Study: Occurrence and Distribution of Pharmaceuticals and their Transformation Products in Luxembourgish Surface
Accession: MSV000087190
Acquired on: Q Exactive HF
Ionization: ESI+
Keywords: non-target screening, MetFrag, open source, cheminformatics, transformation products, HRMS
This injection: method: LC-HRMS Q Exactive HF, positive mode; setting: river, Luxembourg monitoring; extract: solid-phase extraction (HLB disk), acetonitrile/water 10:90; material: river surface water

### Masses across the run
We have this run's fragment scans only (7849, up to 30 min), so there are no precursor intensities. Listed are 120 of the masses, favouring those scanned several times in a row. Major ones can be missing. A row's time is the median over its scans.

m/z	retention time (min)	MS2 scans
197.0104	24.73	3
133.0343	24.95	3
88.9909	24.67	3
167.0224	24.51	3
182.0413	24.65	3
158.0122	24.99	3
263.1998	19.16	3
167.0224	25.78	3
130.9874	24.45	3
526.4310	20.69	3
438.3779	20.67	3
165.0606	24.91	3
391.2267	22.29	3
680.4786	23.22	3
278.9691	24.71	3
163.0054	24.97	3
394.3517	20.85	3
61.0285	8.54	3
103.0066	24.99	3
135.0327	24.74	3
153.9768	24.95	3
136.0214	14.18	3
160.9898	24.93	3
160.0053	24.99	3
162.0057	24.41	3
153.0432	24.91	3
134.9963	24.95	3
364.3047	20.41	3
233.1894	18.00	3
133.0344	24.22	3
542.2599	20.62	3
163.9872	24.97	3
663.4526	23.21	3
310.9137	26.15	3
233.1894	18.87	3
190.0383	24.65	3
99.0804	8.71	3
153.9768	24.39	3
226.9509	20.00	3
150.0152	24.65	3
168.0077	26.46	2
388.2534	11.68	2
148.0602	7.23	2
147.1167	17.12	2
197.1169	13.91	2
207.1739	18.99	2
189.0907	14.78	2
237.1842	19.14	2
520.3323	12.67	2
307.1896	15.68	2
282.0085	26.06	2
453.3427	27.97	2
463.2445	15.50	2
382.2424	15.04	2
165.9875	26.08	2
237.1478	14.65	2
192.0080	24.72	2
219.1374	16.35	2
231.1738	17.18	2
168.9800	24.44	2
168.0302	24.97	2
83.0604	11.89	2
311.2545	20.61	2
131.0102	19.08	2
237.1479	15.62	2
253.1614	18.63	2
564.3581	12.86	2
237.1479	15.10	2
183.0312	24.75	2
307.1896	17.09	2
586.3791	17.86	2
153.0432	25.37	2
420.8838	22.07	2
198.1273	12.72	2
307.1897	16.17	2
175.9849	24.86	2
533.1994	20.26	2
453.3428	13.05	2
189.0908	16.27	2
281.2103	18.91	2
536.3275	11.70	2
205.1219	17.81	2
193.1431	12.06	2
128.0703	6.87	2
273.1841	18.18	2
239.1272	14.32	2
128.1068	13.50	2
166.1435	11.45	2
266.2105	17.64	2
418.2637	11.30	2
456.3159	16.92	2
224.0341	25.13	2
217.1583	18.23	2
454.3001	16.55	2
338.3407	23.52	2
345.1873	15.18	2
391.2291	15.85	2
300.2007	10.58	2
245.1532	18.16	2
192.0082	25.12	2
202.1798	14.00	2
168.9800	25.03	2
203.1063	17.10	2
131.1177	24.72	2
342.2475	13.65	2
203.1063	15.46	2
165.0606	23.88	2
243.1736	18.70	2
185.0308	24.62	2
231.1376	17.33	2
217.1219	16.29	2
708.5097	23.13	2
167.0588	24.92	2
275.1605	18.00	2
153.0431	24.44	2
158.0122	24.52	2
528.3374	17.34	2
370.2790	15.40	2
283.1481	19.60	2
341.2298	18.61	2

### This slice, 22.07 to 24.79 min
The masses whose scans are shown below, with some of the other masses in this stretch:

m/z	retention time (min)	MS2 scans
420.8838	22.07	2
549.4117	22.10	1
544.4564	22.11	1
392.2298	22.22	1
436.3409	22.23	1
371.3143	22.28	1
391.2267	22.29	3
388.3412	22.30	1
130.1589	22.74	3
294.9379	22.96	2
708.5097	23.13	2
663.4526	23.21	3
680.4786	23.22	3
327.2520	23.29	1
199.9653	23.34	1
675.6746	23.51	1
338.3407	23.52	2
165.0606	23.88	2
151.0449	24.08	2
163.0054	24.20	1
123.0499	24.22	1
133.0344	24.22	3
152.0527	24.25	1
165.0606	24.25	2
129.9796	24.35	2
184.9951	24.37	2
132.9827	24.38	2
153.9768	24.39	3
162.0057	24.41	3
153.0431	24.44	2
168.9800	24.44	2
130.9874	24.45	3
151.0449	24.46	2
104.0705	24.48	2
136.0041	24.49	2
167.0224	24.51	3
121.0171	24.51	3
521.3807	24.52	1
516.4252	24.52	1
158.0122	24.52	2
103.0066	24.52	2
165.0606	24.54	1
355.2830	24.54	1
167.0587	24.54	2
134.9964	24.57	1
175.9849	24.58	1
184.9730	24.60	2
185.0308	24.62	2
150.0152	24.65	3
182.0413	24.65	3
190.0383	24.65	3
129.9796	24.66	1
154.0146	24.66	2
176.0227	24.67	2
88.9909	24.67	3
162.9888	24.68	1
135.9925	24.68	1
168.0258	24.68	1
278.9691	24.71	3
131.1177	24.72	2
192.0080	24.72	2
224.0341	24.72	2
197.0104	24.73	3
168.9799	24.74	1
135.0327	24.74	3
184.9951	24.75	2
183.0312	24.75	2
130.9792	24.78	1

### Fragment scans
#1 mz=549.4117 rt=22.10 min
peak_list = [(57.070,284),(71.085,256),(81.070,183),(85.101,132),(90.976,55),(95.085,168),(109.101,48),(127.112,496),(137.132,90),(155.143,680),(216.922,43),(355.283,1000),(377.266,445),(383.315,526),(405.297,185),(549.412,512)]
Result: Ion C31H58NaO6+, likely [M+Na]+ of C31H58O6; structure open. Class: Glycerolipids.
Assigned peaks:
  549.412 C31H58NaO6+ precursor
  405.297 C23H42NaO4+
  377.266 C21H38NaO4+
  155.143 C10H19O+
  137.132 C10H17+
  127.112 C8H15O+
  109.101 C8H13+
  95.085 C7H11+
  85.101 C6H13+
  81.070 C6H9+
  71.085 C5H11+
  57.070 C4H9+

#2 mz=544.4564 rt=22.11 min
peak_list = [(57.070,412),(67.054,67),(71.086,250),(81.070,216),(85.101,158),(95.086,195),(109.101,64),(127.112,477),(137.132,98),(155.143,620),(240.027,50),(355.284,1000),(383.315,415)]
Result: Elutes with scan 1, and together they fit one molecule, C31H58O6, as [M+Na]+ there and [M+NH4]+ here. That would make the ion C31H62NO6+.
Assigned peaks:
  383.315 C23H43O4+
  355.284 C21H39O4+
  155.143 C10H19O+
  137.132 C10H17+
  127.112 C8H15O+
  109.101 C8H13+
  95.086 C7H11+
  85.101 C6H13+
  81.070 C6H9+
  71.086 C5H11+
  67.054 C5H7+
  57.070 C4H9+

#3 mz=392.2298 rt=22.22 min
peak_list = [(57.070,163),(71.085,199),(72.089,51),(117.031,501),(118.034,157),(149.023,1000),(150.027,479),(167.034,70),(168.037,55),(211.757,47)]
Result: Low-mass fragments fit 71.085 C5H11+, 57.070 C4H9+.

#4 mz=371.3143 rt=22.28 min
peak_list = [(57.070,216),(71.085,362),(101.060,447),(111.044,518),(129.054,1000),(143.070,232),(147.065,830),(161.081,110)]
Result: Putatively Di(2-ethylhexyl) adipate (C22H42O4, [M+H]+): CCCCC(CC)COC(=O)CCCCC(=O)OCC(CC)CCCC. Belongs to Fatty Acyls.
Assigned peaks:
  147.065 C6H11O4+
  129.054 C6H9O3+
  111.044 C6H7O2+
  101.060 C5H9O2+
  71.085 C5H11+
  57.070 C4H9+

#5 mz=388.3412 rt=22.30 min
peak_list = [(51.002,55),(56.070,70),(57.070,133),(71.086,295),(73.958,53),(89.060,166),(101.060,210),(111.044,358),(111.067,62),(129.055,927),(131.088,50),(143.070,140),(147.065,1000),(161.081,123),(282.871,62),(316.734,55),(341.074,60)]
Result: Appears at about the same time as scan 4, and the two masses fit one molecule, C22H42O4, as [M+H]+ there and [M+NH4]+ here. Best structure, with high confidence: Di(2-ethylhexyl) adipate, CCCCC(CC)COC(=O)CCCCC(=O)OCC(CC)CCCC (C22H42O4, [M+NH4]+).
Assigned peaks:
  161.081 C7H13O4+
  147.065 C6H11O4+
  143.070 C7H11O3+
  129.055 C6H9O3+
  111.044 C6H7O2+
  101.060 C5H9O2+
  71.086 C5H11+
  57.070 C4H9+
Possible structures for C22H42O4 [M+NH4]+ (probability):
  91% Di(2-ethylhexyl) adipate, CCCCC(CC)COC(=O)CCCCC(=O)OCC(CC)CCCC
  9% something else

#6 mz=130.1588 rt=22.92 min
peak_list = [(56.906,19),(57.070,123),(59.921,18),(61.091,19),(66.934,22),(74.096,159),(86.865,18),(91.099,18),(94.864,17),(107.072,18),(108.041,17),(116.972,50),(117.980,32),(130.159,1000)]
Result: Composition C8H20N+; not identified further.
Assigned peaks:
  130.159 C8H20N+ precursor
  74.096 C4H12N+ (C4H8 lost)
  57.070 C4H9+ (C4H11N lost)

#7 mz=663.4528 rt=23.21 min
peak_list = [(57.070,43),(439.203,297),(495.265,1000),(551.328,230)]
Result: Level 2: Tris(2,4-di-tert-butylphenyl)phosphate | C42H63O4P | [M+H]+ | CC(C)(C)c1ccc(OP(=O)(Oc2ccc(C(C)(C)C)cc2C(C)(C)C)Oc2ccc(C(C)(C)C)cc2C(C)(C)C)c(C(C)(C)C)c1 Isomers are not excluded.
Assigned peaks:
  551.328 C34H48O4P+
  495.265 C30H40O4P+
  439.203 C26H32O4P+

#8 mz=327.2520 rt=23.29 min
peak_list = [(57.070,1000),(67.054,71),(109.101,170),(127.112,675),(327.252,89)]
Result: Composition C19H35O4+; not identified further. May be an in-source fragment.
Assigned peaks:
  327.252 C19H35O4+ precursor
  127.112 C8H15O+
  109.101 C8H13+
  67.054 C5H7+
  57.070 C4H9+

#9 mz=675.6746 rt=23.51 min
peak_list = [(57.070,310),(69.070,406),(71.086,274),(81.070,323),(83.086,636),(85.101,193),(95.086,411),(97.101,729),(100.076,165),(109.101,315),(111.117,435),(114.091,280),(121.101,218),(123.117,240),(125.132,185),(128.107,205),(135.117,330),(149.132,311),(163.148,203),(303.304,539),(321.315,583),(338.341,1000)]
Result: Composition C44H87N2O2+; not identified further. Class: Fatty Acyls.
Assigned peaks:
  338.341 C22H44NO+
  321.315 C22H41O+
  303.304 C22H39+
  163.148 C12H19+
  149.132 C11H17+
  135.117 C10H15+
  128.107 C7H14NO+
  125.132 C9H17+
  123.117 C9H15+
  121.101 C9H13+
  114.091 C6H12NO+
  111.117 C8H15+
  109.101 C8H13+
  100.076 C5H10NO+
  97.101 C7H13+
  95.086 C7H11+
  85.101 C6H13+
  83.086 C6H11+
  81.070 C6H9+
  71.086 C5H11+
  69.070 C5H9+
  57.070 C4H9+

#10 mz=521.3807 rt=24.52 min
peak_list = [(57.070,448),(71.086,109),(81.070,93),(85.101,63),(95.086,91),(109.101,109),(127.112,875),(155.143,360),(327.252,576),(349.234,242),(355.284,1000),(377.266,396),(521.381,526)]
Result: Ion C29H54NaO6+, likely [M+Na]+ of C29H54O6; structure open. Class: Glycerolipids.
Assigned peaks:
  521.381 C29H54NaO6+ precursor
  377.266 C21H38NaO4+
  349.234 C19H34NaO4+
  155.143 C10H19O+
  127.112 C8H15O+
  109.101 C8H13+
  95.086 C7H11+
  85.101 C6H13+
  81.070 C6H9+
  71.086 C5H11+
  57.070 C4H9+

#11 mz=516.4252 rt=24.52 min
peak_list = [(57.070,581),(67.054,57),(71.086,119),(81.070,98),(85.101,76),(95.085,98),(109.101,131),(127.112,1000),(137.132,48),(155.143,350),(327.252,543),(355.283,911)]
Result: Comes out with scan 10, and together they fit one molecule, C29H54O6, as [M+Na]+ there and [M+NH4]+ here. The ion is then C29H58NO6+.
Assigned peaks:
  355.283 C21H39O4+
  327.252 C19H35O4+
  155.143 C10H19O+
  137.132 C10H17+
  127.112 C8H15O+
  109.101 C8H13+
  95.085 C7H11+
  85.101 C6H13+
  81.070 C6H9+
  71.086 C5H11+
  67.054 C5H7+
  57.070 C4H9+

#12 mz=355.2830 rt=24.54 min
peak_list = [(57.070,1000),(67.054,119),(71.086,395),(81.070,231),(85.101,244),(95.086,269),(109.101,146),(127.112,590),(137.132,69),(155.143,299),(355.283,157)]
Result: Composition C21H39O4+; not identified further. May be an in-source fragment.
Assigned peaks:
  355.283 C21H39O4+ precursor
  155.143 C10H19O+
  137.132 C10H17+
  127.112 C8H15O+
  109.101 C8H13+
  95.086 C7H11+
  85.101 C6H13+
  81.070 C6H9+
  71.086 C5H11+
  67.054 C5H7+
  57.070 C4H9+

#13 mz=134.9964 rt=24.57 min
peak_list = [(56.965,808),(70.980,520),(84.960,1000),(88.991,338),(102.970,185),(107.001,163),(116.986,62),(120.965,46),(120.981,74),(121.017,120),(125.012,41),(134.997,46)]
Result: Reads as calcium adduct ion (CaC2H7O4+).

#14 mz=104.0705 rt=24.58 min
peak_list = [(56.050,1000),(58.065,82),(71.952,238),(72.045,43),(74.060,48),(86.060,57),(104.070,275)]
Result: Ion C4H10NO2+, likely [M+H]+ of C4H9NO2; structure open.
Assigned peaks:
  104.070 C4H10NO2+ precursor
  86.060 C4H8NO+ (H2O lost)
  74.060 C3H8NO+ (CH2O lost)
  72.045 C3H6NO+ (CH4O lost)
  58.065 C3H8N+ (CH2O2 lost)
  56.050 C3H6N+ (CH4O2 lost)

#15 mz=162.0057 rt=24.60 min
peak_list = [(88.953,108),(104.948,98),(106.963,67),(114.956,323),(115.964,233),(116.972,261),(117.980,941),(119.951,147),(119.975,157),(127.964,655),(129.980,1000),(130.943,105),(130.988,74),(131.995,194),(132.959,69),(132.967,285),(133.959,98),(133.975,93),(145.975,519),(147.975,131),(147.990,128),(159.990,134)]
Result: Reads as inorganic or metal-containing ion.

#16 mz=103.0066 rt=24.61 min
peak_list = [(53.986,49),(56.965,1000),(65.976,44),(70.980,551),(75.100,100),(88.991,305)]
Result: Reads as calcium adduct ion (CaC2H7O2+).

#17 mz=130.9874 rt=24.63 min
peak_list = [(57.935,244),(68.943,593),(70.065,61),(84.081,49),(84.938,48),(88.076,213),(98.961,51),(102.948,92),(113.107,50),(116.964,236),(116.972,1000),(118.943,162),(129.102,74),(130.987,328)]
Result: Reads as inorganic or metal-containing ion.

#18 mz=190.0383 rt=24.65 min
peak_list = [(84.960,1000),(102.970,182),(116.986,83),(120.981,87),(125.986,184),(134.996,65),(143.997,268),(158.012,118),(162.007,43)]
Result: Reads as calcium adduct ion (CaC5H12NO4+).

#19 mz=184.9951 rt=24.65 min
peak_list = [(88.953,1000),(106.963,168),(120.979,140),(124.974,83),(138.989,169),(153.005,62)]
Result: Reads as inorganic or metal-containing ion.

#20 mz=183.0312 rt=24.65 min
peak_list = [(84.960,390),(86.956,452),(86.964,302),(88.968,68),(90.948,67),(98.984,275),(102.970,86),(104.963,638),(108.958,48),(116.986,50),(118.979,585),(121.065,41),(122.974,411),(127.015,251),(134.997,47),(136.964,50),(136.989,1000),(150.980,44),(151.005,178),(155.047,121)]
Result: Reads as inorganic or metal-containing ion.

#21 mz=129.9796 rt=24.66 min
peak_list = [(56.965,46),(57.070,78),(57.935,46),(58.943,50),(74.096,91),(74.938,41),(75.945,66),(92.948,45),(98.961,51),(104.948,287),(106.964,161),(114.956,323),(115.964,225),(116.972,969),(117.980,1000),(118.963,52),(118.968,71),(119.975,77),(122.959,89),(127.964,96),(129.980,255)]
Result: Reads as inorganic or metal-containing ion.

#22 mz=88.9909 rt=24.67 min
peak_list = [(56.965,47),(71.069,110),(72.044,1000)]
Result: Reads as inorganic or metal-containing ion. A better scan would help confirm this.

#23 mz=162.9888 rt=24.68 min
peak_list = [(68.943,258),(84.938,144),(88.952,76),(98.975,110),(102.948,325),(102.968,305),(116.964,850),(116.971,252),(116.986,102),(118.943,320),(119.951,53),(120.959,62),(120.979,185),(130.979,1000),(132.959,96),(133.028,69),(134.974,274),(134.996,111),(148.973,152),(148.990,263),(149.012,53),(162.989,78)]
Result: Reads as inorganic or metal-containing ion.

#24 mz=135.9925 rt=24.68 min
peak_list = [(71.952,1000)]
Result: Reads as inorganic or metal-containing ion. A better scan would help confirm this.

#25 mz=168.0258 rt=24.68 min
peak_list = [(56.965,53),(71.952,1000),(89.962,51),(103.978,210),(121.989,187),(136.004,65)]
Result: Reads as inorganic or metal-containing ion.

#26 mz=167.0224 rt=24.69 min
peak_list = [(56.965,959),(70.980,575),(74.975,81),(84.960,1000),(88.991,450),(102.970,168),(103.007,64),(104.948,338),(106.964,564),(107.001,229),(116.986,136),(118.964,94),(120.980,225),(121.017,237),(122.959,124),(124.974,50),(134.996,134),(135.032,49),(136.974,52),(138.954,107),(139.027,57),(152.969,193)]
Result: Reads as inorganic or metal-containing ion.

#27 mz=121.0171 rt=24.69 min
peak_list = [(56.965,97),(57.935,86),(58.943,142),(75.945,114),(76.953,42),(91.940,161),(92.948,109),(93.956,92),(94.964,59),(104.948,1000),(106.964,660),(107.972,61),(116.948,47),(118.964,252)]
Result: Reads as inorganic or metal-containing ion.

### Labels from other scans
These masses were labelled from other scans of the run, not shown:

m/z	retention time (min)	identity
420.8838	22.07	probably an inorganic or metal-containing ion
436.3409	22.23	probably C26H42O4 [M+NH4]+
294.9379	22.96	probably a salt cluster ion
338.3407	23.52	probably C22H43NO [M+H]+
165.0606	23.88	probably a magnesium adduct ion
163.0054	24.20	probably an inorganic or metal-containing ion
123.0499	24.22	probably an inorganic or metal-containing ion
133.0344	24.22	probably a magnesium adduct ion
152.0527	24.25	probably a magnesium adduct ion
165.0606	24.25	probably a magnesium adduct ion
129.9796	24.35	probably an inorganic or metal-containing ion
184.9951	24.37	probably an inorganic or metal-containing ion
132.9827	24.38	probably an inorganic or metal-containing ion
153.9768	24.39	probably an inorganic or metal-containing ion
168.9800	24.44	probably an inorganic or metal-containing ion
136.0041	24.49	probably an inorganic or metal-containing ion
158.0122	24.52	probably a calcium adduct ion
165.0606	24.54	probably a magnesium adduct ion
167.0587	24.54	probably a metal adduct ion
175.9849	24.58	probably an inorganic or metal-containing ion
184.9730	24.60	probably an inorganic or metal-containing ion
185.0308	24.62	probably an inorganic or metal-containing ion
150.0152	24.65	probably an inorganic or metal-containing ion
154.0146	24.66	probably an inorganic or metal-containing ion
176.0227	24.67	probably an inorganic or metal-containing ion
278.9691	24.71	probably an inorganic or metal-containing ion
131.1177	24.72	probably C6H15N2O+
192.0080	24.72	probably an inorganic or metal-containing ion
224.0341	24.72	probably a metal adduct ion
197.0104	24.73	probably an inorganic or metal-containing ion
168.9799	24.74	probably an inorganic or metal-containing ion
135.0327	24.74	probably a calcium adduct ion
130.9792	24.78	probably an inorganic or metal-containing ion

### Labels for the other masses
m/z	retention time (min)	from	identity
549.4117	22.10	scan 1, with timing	probably [M+Na]+ of the molecule that gives 544.4564 (C31H58O6)
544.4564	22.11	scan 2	probably C31H58O6 [M+NH4]+
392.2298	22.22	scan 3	unlabelled
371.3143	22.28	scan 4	putatively Di(2-ethylhexyl) adipate, C22H42O4 [M+H]+, usually a lab contaminant
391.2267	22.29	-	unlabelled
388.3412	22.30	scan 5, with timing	probably [M+NH4]+ of the molecule that gives 371.3143 (putatively Di(2-ethylhexyl) adipate), usually a lab contaminant
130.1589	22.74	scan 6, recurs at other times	C8H20N+ (perhaps background, or a peak's tail)
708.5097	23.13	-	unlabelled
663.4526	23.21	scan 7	putatively Tris(2,4-di-tert-butylphenyl)phosphate, C42H63O4P [M+H]+, usually a lab contaminant
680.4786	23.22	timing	probably [M+NH4]+ of the molecule that gives 663.4526 (putatively Tris(2,4-di-tert-butylphenyl)phosphate), usually a lab contaminant
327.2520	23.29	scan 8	C19H35O4+
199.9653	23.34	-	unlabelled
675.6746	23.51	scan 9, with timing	probably [2M+H]+ of the molecule that gives 338.3407 (C22H43NO)
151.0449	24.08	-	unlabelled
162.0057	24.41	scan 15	probably an inorganic or metal-containing ion
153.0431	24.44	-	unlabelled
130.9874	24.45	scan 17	probably an inorganic or metal-containing ion
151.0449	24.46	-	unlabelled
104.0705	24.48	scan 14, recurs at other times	probably C4H9NO2 [M+H]+ (perhaps background, or a peak's tail)
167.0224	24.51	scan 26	probably an inorganic or metal-containing ion
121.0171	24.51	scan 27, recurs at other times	probably an inorganic or metal-containing ion (perhaps background, or a peak's tail)
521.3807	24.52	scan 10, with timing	probably [M+Na]+ of the molecule that gives 516.4252 (C29H54O6)
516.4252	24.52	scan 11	probably C29H54O6 [M+NH4]+
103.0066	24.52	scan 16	probably a calcium adduct ion
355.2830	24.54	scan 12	C21H39O4+
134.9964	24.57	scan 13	probably a calcium adduct ion
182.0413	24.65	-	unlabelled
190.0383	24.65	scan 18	probably a calcium adduct ion
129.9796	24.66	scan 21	probably an inorganic or metal-containing ion
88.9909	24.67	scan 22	probably an inorganic or metal-containing ion
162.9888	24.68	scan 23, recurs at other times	probably an inorganic or metal-containing ion (perhaps background, or a peak's tail)
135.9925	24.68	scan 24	probably an inorganic or metal-containing ion
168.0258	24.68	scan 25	probably an inorganic or metal-containing ion
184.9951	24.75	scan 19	probably an inorganic or metal-containing ion
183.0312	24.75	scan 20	probably an inorganic or metal-containing ion

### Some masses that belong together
- At 22.11 min, 2 masses probably come from one molecule, C31H58O6: 544.4564 [M+NH4]+ and 549.4117 [M+Na]+.
- At 22.28 min, 2 masses probably come from one molecule, putatively Di(2-ethylhexyl) adipate (C22H42O4), usually a lab contaminant: 371.3143 [M+H]+ and 388.3412 [M+NH4]+.
- At 23.21 min, 2 masses probably come from one molecule, putatively Tris(2,4-di-tert-butylphenyl)phosphate (C42H63O4P), usually a lab contaminant: 663.4526 [M+H]+ and 680.4786 [M+NH4]+.
- At 23.52 min, 2 masses probably come from one molecule, C22H43NO: 338.3407 [M+H]+ and 675.6746 [2M+H]+.
- At 24.52 min, 2 masses probably come from one molecule, C29H54O6: 516.4252 [M+NH4]+ and 521.3807 [M+Na]+.